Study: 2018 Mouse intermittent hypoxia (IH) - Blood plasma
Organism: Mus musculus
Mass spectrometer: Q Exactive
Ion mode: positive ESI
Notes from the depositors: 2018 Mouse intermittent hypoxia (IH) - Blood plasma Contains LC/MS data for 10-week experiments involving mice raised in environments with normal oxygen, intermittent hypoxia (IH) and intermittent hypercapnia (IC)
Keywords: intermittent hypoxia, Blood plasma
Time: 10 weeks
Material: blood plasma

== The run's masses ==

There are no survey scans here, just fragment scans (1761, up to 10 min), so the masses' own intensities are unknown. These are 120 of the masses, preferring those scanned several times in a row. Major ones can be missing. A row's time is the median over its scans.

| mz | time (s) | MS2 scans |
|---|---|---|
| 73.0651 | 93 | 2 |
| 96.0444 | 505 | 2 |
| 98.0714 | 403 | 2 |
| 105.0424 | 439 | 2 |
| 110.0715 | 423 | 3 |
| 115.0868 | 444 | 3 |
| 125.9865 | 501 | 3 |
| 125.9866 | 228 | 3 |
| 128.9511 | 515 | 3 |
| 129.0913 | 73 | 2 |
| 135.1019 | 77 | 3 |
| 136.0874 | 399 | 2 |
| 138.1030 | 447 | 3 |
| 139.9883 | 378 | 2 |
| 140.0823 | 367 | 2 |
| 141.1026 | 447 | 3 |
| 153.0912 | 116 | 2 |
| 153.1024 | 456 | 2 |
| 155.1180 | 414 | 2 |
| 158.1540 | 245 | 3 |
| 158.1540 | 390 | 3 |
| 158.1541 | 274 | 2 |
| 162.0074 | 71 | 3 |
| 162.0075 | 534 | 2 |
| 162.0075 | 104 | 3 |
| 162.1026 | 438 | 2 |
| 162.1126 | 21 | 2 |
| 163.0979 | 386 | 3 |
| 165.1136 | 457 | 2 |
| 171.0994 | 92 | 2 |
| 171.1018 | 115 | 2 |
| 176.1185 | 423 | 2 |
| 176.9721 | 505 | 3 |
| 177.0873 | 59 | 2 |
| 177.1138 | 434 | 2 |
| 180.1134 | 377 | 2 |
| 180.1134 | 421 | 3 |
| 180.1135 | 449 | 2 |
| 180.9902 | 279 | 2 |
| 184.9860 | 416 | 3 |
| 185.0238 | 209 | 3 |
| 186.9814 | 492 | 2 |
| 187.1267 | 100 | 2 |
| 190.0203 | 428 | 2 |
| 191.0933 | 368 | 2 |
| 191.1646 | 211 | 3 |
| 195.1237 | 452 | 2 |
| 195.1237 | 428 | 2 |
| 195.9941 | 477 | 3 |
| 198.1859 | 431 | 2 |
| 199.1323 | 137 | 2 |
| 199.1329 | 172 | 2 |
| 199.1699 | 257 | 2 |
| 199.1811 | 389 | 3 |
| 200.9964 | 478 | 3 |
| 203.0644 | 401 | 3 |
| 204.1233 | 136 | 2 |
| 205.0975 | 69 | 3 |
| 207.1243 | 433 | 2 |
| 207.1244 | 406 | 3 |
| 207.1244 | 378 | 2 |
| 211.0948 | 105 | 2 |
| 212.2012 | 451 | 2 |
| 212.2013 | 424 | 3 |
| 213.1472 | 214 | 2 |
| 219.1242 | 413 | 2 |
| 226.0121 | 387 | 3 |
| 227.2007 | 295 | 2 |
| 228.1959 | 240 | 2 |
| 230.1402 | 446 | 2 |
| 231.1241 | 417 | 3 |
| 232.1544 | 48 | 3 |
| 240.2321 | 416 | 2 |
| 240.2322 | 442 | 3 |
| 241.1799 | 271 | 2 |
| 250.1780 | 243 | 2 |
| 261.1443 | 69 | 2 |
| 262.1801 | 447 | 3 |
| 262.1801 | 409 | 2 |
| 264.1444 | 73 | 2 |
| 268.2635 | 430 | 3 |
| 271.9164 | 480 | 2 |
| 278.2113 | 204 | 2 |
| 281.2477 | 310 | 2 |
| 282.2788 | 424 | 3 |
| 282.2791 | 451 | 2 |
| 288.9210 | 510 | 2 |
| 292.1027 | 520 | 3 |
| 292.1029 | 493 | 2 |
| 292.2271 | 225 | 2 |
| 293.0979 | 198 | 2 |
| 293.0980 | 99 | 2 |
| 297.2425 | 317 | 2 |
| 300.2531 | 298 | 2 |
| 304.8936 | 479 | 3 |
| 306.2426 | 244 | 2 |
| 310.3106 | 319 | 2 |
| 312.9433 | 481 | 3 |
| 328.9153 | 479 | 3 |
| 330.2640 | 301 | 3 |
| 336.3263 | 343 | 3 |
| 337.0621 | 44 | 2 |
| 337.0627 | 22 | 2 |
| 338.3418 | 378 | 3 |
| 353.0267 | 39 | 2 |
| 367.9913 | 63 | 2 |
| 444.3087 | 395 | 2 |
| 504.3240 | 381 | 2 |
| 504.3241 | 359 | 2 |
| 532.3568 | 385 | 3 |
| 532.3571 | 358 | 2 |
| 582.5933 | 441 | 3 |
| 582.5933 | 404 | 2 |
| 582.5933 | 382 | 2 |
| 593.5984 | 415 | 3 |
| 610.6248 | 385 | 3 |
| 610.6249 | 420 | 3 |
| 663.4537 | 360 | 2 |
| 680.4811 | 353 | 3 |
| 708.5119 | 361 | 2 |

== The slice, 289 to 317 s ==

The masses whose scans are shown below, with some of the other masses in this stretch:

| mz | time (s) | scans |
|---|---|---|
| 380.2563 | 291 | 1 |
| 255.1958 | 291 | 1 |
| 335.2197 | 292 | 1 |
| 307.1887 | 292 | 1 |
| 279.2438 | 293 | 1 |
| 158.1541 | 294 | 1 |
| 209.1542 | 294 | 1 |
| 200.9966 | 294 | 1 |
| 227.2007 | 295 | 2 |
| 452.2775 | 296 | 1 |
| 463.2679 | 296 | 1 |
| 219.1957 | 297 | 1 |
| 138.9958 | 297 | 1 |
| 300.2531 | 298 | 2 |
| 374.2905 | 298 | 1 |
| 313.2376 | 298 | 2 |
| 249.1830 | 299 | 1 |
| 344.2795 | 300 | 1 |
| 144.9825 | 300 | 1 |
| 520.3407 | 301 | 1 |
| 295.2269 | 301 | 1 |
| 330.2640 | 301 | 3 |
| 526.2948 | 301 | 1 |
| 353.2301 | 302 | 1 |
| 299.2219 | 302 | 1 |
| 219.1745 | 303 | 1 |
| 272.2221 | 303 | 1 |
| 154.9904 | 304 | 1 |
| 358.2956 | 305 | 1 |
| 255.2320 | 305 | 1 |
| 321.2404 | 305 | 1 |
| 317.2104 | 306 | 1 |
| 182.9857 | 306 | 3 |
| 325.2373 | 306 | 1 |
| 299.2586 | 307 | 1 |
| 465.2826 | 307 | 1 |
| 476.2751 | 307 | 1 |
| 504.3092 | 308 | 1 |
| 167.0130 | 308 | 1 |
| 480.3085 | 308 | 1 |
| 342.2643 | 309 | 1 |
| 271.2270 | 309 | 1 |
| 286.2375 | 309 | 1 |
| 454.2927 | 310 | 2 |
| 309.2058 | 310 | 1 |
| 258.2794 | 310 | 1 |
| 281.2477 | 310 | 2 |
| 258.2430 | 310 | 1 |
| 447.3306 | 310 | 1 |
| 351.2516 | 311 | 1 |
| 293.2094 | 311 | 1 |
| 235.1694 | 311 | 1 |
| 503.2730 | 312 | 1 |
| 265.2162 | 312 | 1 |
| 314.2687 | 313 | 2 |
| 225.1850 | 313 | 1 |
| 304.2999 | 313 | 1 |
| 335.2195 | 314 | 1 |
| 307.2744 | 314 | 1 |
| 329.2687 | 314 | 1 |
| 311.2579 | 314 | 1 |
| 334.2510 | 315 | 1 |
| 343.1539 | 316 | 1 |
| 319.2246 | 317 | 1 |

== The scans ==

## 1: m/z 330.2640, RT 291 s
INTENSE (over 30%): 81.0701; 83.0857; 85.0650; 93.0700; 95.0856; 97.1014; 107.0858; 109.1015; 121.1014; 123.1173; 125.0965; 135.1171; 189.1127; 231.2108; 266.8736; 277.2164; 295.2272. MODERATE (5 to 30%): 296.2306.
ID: Likely formula C18H32O4 ([M+NH4]+, ion C18H36NO4+).
Fragment ions:
- 81.0701 C6H9+
- 83.0857 C6H11+
- 85.0650 C5H9O+
- 93.0700 C7H9+
- 95.0856 C7H11+
- 97.1014 C7H13+
- 107.0858 C8H11+
- 109.1015 C8H13+
- 121.1014 C9H13+
- 123.1173 C9H15+
- 125.0965 C8H13O+
- 135.1171 C10H15+
- 189.1127 C9H17O4+ (C9H19N lost)
- 231.2108 C17H27+
- 277.2164 C18H29O2+ (2 H2O + NH3 lost)
- 295.2272 C18H31O3+ (H2O + NH3 lost)

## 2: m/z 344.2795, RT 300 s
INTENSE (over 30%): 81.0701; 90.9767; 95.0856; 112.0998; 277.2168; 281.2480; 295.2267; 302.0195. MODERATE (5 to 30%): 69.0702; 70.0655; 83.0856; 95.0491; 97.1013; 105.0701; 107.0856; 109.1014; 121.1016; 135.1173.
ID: The ion is C19H38NO4+.
Fragment ions:
- 69.0702 C5H9+
- 81.0701 C6H9+
- 83.0856 C6H11+
- 95.0491 C6H7O+
- 95.0856 C7H11+
- 97.1013 C7H13+
- 105.0701 C8H9+
- 107.0856 C8H11+
- 109.1014 C8H13+
- 121.1016 C9H13+
- 135.1173 C10H15+
- 277.2168 C18H29O2+
- 281.2480 C18H33O2+ (CH5NO2 lost)
- 295.2267 C18H31O3+

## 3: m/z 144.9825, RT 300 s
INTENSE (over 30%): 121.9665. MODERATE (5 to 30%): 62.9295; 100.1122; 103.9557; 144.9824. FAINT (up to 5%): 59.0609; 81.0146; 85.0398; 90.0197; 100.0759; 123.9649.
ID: Reads as inorganic or metal-containing ion.

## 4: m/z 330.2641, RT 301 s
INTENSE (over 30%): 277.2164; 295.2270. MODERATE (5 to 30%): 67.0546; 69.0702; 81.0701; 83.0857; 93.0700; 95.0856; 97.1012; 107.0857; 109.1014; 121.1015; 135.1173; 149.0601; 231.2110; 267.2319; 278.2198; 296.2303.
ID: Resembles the [M+NH4]+ spectrum of Protolichesterinic acid (C=C1C(=O)OC(CCCCCCCCCCCCC)C1C(=O)O, m/z 342.2639); the precursor differs by -C. That gives C18H32O4 ([M+NH4]+). Treat the relationship as a lead only.
Fragment ions:
- 67.0546 C5H7+
- 69.0702 C5H9+
- 81.0701 C6H9+
- 83.0857 C6H11+
- 93.0700 C7H9+
- 95.0856 C7H11+
- 97.1012 C7H13+
- 107.0857 C8H11+
- 109.1014 C8H13+
- 121.1015 C9H13+
- 135.1173 C10H15+
- 149.0601 C9H9O2+
- 231.2110 C17H27+
- 267.2319 C17H31O2+ (CH5NO2 lost)
- 277.2164 C18H29O2+ (2 H2O + NH3 lost)
- 295.2270 C18H31O3+ (H2O + NH3 lost)

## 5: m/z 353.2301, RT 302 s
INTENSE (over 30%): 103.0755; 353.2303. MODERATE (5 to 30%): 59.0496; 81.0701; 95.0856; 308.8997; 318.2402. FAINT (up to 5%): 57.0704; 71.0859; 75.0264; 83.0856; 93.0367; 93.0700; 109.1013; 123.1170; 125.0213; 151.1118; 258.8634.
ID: Likely formula C18H34O5 ([M+Na]+, ion C18H34NaO5+).
Fragment ions:
- 57.0704 C4H9+
- 59.0496 C3H7O+
- 71.0859 C5H11+
- 81.0701 C6H9+
- 83.0856 C6H11+
- 93.0700 C7H9+
- 95.0856 C7H11+
- 103.0755 C5H11O2+
- 109.1013 C8H13+
- 123.1170 C9H15+
- 125.0213 C4H6NaO3+
- 151.1118 C10H15O+
- 353.2303 precursor

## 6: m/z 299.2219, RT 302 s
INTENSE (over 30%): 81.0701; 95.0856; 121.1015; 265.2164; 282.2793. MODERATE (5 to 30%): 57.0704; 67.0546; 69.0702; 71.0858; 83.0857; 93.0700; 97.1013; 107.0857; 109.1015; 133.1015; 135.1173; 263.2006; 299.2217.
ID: Likely formula C17H30O4 ([M+H]+, ion C17H31O4+).
Fragment ions:
- 57.0704 C4H9+
- 67.0546 C5H7+
- 69.0702 C5H9+
- 71.0858 C5H11+
- 81.0701 C6H9+
- 83.0857 C6H11+
- 93.0700 C7H9+
- 95.0856 C7H11+
- 97.1013 C7H13+
- 107.0857 C8H11+ (C9H20O4 lost)
- 109.1015 C8H13+ (C9H18O4 lost)
- 121.1015 C9H13+ (C8H18O4 lost)
- 133.1015 C10H13+
- 135.1173 C10H15+ (C7H16O4 lost)
- 263.2006 C17H27O2+ (2 H2O lost)
- 299.2217 precursor

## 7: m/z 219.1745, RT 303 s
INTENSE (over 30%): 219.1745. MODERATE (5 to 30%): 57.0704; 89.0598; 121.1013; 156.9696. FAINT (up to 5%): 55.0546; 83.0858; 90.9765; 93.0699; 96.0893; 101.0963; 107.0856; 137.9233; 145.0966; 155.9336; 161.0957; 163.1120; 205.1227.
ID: Ion formula probably C15H23O+.

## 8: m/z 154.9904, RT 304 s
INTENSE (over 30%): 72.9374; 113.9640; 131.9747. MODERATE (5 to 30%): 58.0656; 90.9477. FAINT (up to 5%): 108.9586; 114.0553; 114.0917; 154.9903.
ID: Reads as inorganic or metal-containing ion.

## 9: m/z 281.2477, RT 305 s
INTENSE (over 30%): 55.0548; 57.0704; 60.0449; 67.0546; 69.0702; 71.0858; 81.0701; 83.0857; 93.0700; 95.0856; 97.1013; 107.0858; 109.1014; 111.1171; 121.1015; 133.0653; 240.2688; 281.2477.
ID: The ion is C18H33O2+.
Fragment ions:
- 55.0548 C4H7+
- 57.0704 C4H9+
- 67.0546 C5H7+
- 69.0702 C5H9+
- 71.0858 C5H11+
- 81.0701 C6H9+
- 83.0857 C6H11+ (C12H22O2 lost)
- 93.0700 C7H9+ (C11H24O2 lost)
- 95.0856 C7H11+ (C11H22O2 lost)
- 97.1013 C7H13+ (C11H20O2 lost)
- 107.0858 C8H11+ (C10H22O2 lost)
- 109.1014 C8H13+ (C10H20O2 lost)
- 111.1171 C8H15+ (C10H18O2 lost)
- 121.1015 C9H13+ (C9H20O2 lost)
- 281.2477 precursor

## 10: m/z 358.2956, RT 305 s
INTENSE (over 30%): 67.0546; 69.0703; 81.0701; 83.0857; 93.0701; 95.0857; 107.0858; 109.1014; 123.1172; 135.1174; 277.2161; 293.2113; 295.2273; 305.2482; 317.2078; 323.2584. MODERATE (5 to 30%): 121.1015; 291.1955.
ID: Likely formula C20H36O4 ([M+NH4]+, ion C20H40NO4+).
Fragment ions:
- 67.0546 C5H7+
- 69.0703 C5H9+
- 81.0701 C6H9+
- 83.0857 C6H11+
- 93.0701 C7H9+
- 95.0857 C7H11+
- 107.0858 C8H11+
- 109.1014 C8H13+
- 121.1015 C9H13+
- 123.1172 C9H15+
- 135.1174 C10H15+
- 277.2161 C18H29O2+
- 295.2273 C18H31O3+
- 305.2482 C20H33O2+ (2 H2O + NH3 lost)
- 323.2584 C20H35O3+ (H2O + NH3 lost)

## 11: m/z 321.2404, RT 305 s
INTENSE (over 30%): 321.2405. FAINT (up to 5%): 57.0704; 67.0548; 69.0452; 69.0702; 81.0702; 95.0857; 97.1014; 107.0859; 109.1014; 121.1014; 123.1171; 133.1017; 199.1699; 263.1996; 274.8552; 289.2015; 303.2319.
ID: Ion formula probably C18H34NaO3+.
Possible structures for C18H34O3 [M+Na]+ (probability):
- FA 18:1+1O, CCCCCCCCC1OC1CCCCCCCC(=O)O: 26%
- 12-Oxooctadecanoic acid, CCCCCCC(=O)CCCCCCCCCCC(=O)O: 10%
- 10-Oxooctadecanoic acid, CCCCCCCCC(=O)CCCCCCCCC(=O)O: 4%
- 6-keto stearic acid, CCCCCCCCCCCCC(=O)CCCCC(=O)O: 3%
- none of these: 57%
Fragment ions:
- 57.0704 C4H9+
- 67.0548 C5H7+
- 69.0702 C5H9+
- 81.0702 C6H9+
- 95.0857 C7H11+
- 97.1014 C7H13+
- 107.0859 C8H11+
- 109.1014 C8H13+
- 121.1014 C9H13+
- 123.1171 C9H15+ (C9H19NaO3 lost)
- 133.1017 C10H13+
- 199.1699 C12H23O2+ (C6H11NaO lost)
- 263.1996 C15H28NaO2+ (C3H6O lost)
- 321.2405 precursor

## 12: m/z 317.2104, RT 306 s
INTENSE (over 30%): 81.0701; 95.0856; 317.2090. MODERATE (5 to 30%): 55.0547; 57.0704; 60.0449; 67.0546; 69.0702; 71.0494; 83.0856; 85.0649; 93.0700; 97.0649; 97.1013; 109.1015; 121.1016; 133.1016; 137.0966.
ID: Small ions: 137.0966 C9H13O+, 133.1016 C10H13+, 121.1016 C9H13+, 109.1015 C8H13+, 97.1013 C7H13+, 97.0649 C6H9O+, 95.0856 C7H11+, 93.0700 C7H9+, 85.0649 C5H9O+, 83.0856 C6H11+, 81.0701 C6H9+, 71.0494 C4H7O+, 69.0702 C5H9+, 67.0546 C5H7+, 60.0449 C2H6NO+, 57.0704 C4H9+, 55.0547 C4H7+. No confident formula. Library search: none.

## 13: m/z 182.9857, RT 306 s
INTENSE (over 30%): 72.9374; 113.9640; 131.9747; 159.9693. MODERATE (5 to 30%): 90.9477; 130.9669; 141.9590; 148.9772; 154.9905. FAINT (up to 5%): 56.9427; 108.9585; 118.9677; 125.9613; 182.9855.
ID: Reads as inorganic or metal-containing ion.

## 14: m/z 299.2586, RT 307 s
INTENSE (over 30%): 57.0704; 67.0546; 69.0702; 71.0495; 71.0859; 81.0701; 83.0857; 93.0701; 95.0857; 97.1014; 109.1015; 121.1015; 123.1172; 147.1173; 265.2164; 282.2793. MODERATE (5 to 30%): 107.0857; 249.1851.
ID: Likely the lipid FA 18:1;O (C18H34O3, [M+H]+).
Fragment ions:
- 57.0704 C4H9+
- 67.0546 C5H7+
- 69.0702 C5H9+
- 71.0495 C4H7O+
- 71.0859 C5H11+
- 81.0701 C6H9+
- 83.0857 C6H11+
- 93.0701 C7H9+
- 95.0857 C7H11+
- 97.1014 C7H13+
- 107.0857 C8H11+
- 109.1015 C8H13+ (C10H22O3 lost)
- 121.1015 C9H13+
- 123.1172 C9H15+ (C9H20O3 lost)
- 147.1173 C11H15+
- 265.2164 C17H29O2+

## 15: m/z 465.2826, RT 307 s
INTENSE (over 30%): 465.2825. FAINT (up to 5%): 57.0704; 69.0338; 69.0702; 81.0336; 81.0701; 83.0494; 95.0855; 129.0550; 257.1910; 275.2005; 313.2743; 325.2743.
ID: Likely formula C24H42O7 ([M+Na]+, ion C24H42NaO7+). Another ion of the same compound would help confirm this.
Fragment ions:
- 57.0704 C4H9+
- 69.0338 C4H5O+
- 69.0702 C5H9+
- 81.0336 C5H5O+
- 81.0701 C6H9+
- 83.0494 C5H7O+
- 95.0855 C7H11+
- 129.0550 C6H9O3+
- 275.2005 C18H27O2+
- 313.2743 C19H37O3+ (C5H5NaO4 lost)
- 325.2743 C20H37O3+ (C4H5NaO4 lost)
- 465.2825 precursor

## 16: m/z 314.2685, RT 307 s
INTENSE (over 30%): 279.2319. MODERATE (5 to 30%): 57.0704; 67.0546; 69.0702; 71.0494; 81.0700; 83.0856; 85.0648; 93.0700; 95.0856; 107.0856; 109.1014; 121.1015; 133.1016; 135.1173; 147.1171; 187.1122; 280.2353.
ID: Likely formula C18H32O3 ([M+NH4]+, ion C18H36NO3+).
Fragment ions:
- 57.0704 C4H9+
- 67.0546 C5H7+
- 69.0702 C5H9+
- 71.0494 C4H7O+
- 81.0700 C6H9+
- 83.0856 C6H11+
- 85.0648 C5H9O+
- 93.0700 C7H9+
- 95.0856 C7H11+
- 107.0856 C8H11+
- 109.1014 C8H13+
- 121.1015 C9H13+
- 133.1016 C10H13+
- 135.1173 C10H15+
- 147.1171 C11H15+
- 279.2319 C18H31O2+ (H2O + NH3 lost)

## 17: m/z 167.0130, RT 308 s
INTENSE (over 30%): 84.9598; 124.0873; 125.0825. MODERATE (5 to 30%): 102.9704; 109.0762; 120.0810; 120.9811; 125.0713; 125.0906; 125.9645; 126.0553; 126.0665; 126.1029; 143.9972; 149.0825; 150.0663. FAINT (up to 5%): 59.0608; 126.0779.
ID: No confident formula. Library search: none.

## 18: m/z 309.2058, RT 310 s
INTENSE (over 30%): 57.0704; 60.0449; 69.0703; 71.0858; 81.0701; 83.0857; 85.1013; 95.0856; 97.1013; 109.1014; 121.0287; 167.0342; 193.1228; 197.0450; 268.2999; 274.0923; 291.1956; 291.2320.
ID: The ion is C18H29O4+. This scan alone may not settle the call.
Fragment ions:
- 57.0704 C4H9+
- 69.0703 C5H9+
- 71.0858 C5H11+
- 81.0701 C6H9+
- 83.0857 C6H11+
- 85.1013 C6H13+
- 95.0856 C7H11+
- 97.1013 C7H13+
- 109.1014 C8H13+
- 121.0287 C7H5O2+ (C11H24O2 lost)
- 167.0342 C8H7O4+ (C10H22 lost)
- 193.1228 C12H17O2+ (C6H12O2 lost)
- 291.1956 C18H27O3+ (H2O lost)

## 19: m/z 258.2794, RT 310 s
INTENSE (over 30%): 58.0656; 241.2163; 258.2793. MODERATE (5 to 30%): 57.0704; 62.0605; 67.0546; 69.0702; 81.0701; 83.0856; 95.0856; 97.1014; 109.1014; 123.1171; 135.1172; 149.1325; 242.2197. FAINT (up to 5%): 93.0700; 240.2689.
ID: Ion formula probably C16H36NO+.

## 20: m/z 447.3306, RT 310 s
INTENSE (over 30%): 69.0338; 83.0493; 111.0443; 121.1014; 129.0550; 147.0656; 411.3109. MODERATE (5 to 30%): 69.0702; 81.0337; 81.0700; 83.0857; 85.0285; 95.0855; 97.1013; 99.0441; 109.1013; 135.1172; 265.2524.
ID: Likely formula C24H46O7 ([M+H]+, ion C24H47O7+).
Fragment ions:
- 69.0338 C4H5O+
- 69.0702 C5H9+
- 81.0337 C5H5O+
- 81.0700 C6H9+
- 83.0493 C5H7O+
- 83.0857 C6H11+
- 85.0285 C4H5O2+
- 95.0855 C7H11+
- 97.1013 C7H13+
- 99.0441 C5H7O2+
- 109.1013 C8H13+
- 111.0443 C6H7O2+
- 121.1014 C9H13+
- 129.0550 C6H9O3+
- 135.1172 C10H15+
- 147.0656 C6H11O4+
- 265.2524 C18H33O+ (C6H14O6 lost)
- 411.3109 C24H43O5+ (2 H2O lost)

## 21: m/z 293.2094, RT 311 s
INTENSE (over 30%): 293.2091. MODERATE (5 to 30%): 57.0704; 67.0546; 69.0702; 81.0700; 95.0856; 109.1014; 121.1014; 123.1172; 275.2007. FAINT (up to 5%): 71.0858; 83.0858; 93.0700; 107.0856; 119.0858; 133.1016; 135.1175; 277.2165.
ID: Small ions: 123.1172 C9H15+, 121.1014 C9H13+, 109.1014 C8H13+, 107.0856 C8H11+, 95.0856 C7H11+, 93.0700 C7H9+, 83.0858 C6H11+, 81.0700 C6H9+, 71.0858 C5H11+, 69.0702 C5H9+, 67.0546 C5H7+, 57.0704 C4H9+. No confident formula. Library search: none.

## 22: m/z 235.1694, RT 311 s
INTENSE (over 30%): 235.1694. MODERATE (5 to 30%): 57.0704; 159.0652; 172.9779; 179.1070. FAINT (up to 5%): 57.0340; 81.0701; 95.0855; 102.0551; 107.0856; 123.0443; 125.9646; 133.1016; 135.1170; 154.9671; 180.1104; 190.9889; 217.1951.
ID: [M+H]+ of C15H22O2; a weak lead is 3,5-Ditert-butyl-4-hydroxybenzaldehyde, CC(C)(C)c1cc(C=O)cc(C(C)(C)C)c1O or something close to it.
Possible structures for C15H22O2 [M+H]+ (probability):
- 3,5-Ditert-butyl-4-hydroxybenzaldehyde, CC(C)(C)c1cc(C=O)cc(C(C)(C)C)c1O: 42%
- 3,5-Di-tert-butylsalicylaldehyde, CC(C)(C)c1cc(C=O)c(O)c(C(C)(C)C)c1: 6%
- none of these: 52%
Fragment ions:
- 57.0704 C4H9+ (C11H14O2 lost)
- 81.0701 C6H9+ (C9H14O2 lost)
- 95.0855 C7H11+ (C8H12O2 lost)
- 123.0443 C7H7O2+ (C8H16 lost)
- 179.1070 C11H15O2+ (C4H8 lost)
- 235.1694 precursor

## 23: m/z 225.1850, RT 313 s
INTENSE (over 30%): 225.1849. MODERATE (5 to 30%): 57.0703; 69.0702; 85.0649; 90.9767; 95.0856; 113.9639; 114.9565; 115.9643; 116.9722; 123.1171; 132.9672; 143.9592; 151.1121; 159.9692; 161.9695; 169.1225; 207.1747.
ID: Ion formula probably C14H25O2+.

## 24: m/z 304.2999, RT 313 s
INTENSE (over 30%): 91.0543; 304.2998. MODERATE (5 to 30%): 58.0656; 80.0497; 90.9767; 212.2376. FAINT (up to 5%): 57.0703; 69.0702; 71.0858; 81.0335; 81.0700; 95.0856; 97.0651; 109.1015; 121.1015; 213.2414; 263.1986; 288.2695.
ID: [M]+ of C21H38N; probably Benzododecinium, CCCCCCCCCCCC[N+](C)(C)Cc1ccccc1 or a near isomer.
Fragment ions:
- 57.0703 C4H9+
- 58.0656 C3H8N+
- 71.0858 C5H11+
- 80.0497 C5H6N+
- 81.0700 C6H9+
- 91.0543 C7H7+
- 95.0856 C7H11+
- 212.2376 C14H30N+ (C7H8 lost)
- 288.2695 C20H34N+ (CH4 lost)
- 304.2998 precursor

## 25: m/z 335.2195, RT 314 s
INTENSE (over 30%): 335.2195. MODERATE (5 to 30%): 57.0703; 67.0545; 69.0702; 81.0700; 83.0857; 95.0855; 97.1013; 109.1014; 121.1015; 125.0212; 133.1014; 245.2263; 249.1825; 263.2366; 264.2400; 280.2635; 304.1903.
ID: Likely formula C18H32O4 ([M+Na]+, ion C18H32NaO4+). Another ion of the same compound would help confirm this.
Fragment ions:
- 57.0703 C4H9+
- 67.0545 C5H7+
- 69.0702 C5H9+
- 81.0700 C6H9+
- 83.0857 C6H11+
- 95.0855 C7H11+
- 97.1013 C7H13+
- 109.1014 C8H13+
- 121.1015 C9H13+
- 125.0212 C4H6NaO3+
- 133.1014 C10H13+
- 249.1825 C14H26NaO2+ (C4H6O2 lost)
- 335.2195 precursor

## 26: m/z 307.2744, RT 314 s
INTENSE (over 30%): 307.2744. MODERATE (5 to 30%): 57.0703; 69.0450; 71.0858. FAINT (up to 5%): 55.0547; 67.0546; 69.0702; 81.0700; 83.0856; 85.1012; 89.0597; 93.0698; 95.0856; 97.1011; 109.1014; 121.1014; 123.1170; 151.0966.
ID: Ion formula probably C19H35N2O+.
Fragment ions:
- 55.0547 C4H7+
- 57.0703 C4H9+
- 67.0546 C5H7+
- 69.0450 C3H5N2+
- 69.0702 C5H9+
- 71.0858 C5H11+
- 81.0700 C6H9+
- 83.0856 C6H11+
- 85.1012 C6H13+
- 93.0698 C7H9+
- 95.0856 C7H11+
- 97.1011 C7H13+
- 109.1014 C8H13+ (C11H22N2O lost)
- 121.1014 C9H13+ (C10H22N2O lost)
- 123.1170 C9H15+ (C10H20N2O lost)
- 307.2744 precursor

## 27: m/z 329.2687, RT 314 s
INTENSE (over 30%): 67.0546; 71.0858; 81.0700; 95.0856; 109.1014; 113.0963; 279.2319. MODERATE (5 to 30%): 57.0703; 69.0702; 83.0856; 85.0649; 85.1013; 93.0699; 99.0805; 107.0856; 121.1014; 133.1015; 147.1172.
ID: Tentatively the lipid FA 18:1;O2 methyl ester (C19H36O4, [M+H]+).
Fragment ions:
- 57.0703 C4H9+
- 67.0546 C5H7+
- 69.0702 C5H9+
- 71.0858 C5H11+
- 81.0700 C6H9+
- 83.0856 C6H11+
- 85.0649 C5H9O+
- 85.1013 C6H13+
- 93.0699 C7H9+
- 95.0856 C7H11+
- 99.0805 C6H11O+
- 107.0856 C8H11+
- 109.1014 C8H13+
- 113.0963 C7H13O+
- 121.1014 C9H13+
- 133.1015 C10H13+
- 147.1172 C11H15+
- 279.2319 C18H31O2+

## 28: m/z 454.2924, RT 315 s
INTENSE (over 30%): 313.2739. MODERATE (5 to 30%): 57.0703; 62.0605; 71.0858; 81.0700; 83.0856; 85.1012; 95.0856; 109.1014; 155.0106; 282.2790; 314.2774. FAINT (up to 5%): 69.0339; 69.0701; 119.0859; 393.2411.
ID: lysophosphatidylethanolamine; LPE 16:0; C21H44NO7P; [M+H]+. Branching and the place of the chain on the backbone are not determined.
Fragment ions:
- 57.0703 C4H9+
- 62.0605 C2H8NO+
- 71.0858 C5H11+
- 81.0700 C6H9+
- 83.0856 C6H11+
- 85.1012 C6H13+
- 95.0856 C7H11+
- 109.1014 C8H13+
- 155.0106 C3H8O5P+
- 282.2790 C18H36NO+ (C3H9O6P lost)
- 313.2739 C19H37O3+ (C2H8NO4P lost)

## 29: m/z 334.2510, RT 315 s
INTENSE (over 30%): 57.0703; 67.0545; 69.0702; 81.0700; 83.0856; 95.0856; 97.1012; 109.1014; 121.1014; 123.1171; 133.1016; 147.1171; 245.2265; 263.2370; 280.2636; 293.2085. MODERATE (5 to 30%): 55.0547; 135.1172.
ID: Small ions: 147.1171 C11H15+, 135.1172 C10H15+, 133.1016 C10H13+, 123.1171 C9H15+, 121.1014 C9H13+, 109.1014 C8H13+, 97.1012 C7H13+, 95.0856 C7H11+, 83.0856 C6H11+, 81.0700 C6H9+, 69.0702 C5H9+, 67.0545 C5H7+, 57.0703 C4H9+, 55.0547 C4H7+. No confident formula. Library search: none.

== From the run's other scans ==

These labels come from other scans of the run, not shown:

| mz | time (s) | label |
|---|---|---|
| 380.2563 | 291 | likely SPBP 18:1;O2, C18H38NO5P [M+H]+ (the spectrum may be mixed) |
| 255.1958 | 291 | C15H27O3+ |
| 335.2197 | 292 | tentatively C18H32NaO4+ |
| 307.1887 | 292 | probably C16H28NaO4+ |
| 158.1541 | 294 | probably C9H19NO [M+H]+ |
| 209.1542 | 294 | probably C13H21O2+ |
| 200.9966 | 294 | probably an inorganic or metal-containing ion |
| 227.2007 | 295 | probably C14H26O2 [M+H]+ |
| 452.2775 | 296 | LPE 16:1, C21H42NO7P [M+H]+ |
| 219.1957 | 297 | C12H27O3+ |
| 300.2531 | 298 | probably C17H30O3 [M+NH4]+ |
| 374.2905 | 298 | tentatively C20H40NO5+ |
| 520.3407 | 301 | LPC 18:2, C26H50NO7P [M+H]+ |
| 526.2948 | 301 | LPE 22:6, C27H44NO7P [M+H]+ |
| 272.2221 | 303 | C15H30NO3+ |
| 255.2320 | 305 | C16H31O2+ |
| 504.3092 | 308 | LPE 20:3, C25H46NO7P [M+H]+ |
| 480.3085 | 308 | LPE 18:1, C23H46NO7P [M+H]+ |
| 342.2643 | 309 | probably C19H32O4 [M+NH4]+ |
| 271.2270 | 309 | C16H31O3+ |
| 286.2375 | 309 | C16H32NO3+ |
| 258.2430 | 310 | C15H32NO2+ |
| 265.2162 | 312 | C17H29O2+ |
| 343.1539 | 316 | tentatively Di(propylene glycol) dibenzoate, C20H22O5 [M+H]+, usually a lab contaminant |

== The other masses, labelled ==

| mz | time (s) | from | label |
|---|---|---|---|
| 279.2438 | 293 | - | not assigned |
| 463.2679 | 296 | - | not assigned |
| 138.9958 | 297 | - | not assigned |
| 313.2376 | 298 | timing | probably [M+H]+ of the molecule that gives 330.2640 (C18H32O4) |
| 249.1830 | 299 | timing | probably [M+Na]+ of the molecule that gives 227.2007 (C14H26O2) |
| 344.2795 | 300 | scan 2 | C19H38NO4+ |
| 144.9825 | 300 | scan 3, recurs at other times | probably an inorganic or metal-containing ion (perhaps background, or a peak's tail) |
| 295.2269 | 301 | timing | probably [M+H-H2O]+ of the molecule that gives 330.2640 (C18H32O4) |
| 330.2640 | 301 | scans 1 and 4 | probably C18H32O4 [M+NH4]+ |
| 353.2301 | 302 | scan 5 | probably C18H34O5 [M+Na]+ |
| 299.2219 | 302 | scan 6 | probably C17H30O4 [M+H]+ |
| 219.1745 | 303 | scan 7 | tentatively C15H23O+ |
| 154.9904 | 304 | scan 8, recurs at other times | probably an inorganic or metal-containing ion (perhaps background, or a peak's tail) |
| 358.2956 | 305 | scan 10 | probably C20H36O4 [M+NH4]+ |
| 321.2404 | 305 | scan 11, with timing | probably [M+Na]+ of the molecule that gives 299.2586 (likely FA 18:1;O) |
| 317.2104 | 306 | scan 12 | not assigned |
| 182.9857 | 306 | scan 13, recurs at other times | probably an inorganic or metal-containing ion (perhaps background, or a peak's tail) |
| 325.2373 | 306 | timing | probably [M+H]+ of the molecule that gives 342.2643 (C19H32O4) |
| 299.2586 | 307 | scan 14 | likely FA 18:1;O, C18H34O3 [M+H]+ |
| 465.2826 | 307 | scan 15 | probably C24H42O7 [M+Na]+ |
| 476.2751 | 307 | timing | probably [M+Na]+ of the molecule that gives 454.2927 (LPE 16:0) |
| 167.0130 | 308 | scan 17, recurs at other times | not assigned (perhaps background, or a peak's tail) |
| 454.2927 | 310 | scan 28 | LPE 16:0, C21H44NO7P [M+H]+ |
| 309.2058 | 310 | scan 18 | probably C18H29O4+ |
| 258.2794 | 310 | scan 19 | tentatively C16H36NO+ |
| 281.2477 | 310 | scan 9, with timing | probably [M+H-H2O]+ of the molecule that gives 299.2586 (likely FA 18:1;O) |
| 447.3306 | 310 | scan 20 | probably C24H46O7 [M+H]+ |
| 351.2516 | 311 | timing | probably [M+Na]+ of the molecule that gives 329.2687 (tentatively FA 18:1;O2 methyl ester) |
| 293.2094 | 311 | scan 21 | not assigned |
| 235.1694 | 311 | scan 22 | tentatively 3,5-Ditert-butyl-4-hydroxybenzaldehyde or an isomer, C15H22O2 [M+H]+, usually a lab contaminant |
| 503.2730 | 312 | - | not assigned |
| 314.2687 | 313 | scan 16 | probably C18H32O3 [M+NH4]+ |
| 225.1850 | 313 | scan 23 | tentatively C14H25O2+ |
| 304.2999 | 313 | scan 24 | likely Benzododecinium or an isomer, C21H38N [M]+, usually a lab contaminant |
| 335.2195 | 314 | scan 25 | probably C18H32O4 [M+Na]+ |
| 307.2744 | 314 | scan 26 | tentatively C19H35N2O+ |
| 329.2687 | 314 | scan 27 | tentatively FA 18:1;O2 methyl ester, C19H36O4 [M+H]+ |
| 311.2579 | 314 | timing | probably [M+H-H2O]+ of the molecule that gives 329.2687 (tentatively FA 18:1;O2 methyl ester) |
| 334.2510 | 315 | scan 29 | not assigned |
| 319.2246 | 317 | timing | probably [M+Na]+ of the molecule that gives 314.2687 (C18H32O3) |

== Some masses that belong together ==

- At 295 s, 2 masses probably come from one molecule, C14H26O2: 227.2007 [M+H]+ and 249.1830 [M+Na]+.
- At 301 s, 3 masses probably come from one molecule, C18H32O4: 330.2640 [M+NH4]+, 313.2376 [M+H]+ and 295.2269 [M+H-H2O]+.
- At 307 s, 3 masses probably come from one molecule, likely FA 18:1;O (C18H34O3): 299.2586 [M+H]+, 321.2404 [M+Na]+ and 281.2477 [M+H-H2O]+.
- At 309 s, 2 masses probably come from one molecule, C19H32O4: 342.2643 [M+NH4]+ and 325.2373 [M+H]+.
- At 310 s, 2 masses probably come from one molecule, LPE 16:0 (C21H44NO7P): 454.2927 [M+H]+ and 476.2751 [M+Na]+.
- At 313 s, 2 masses probably come from one molecule, C18H32O3: 314.2687 [M+NH4]+ and 319.2246 [M+Na]+.
- At 314 s, 3 masses probably come from one molecule, tentatively FA 18:1;O2 methyl ester (C19H36O4): 329.2687 [M+H]+, 351.2516 [M+Na]+ and 311.2579 [M+H-H2O]+.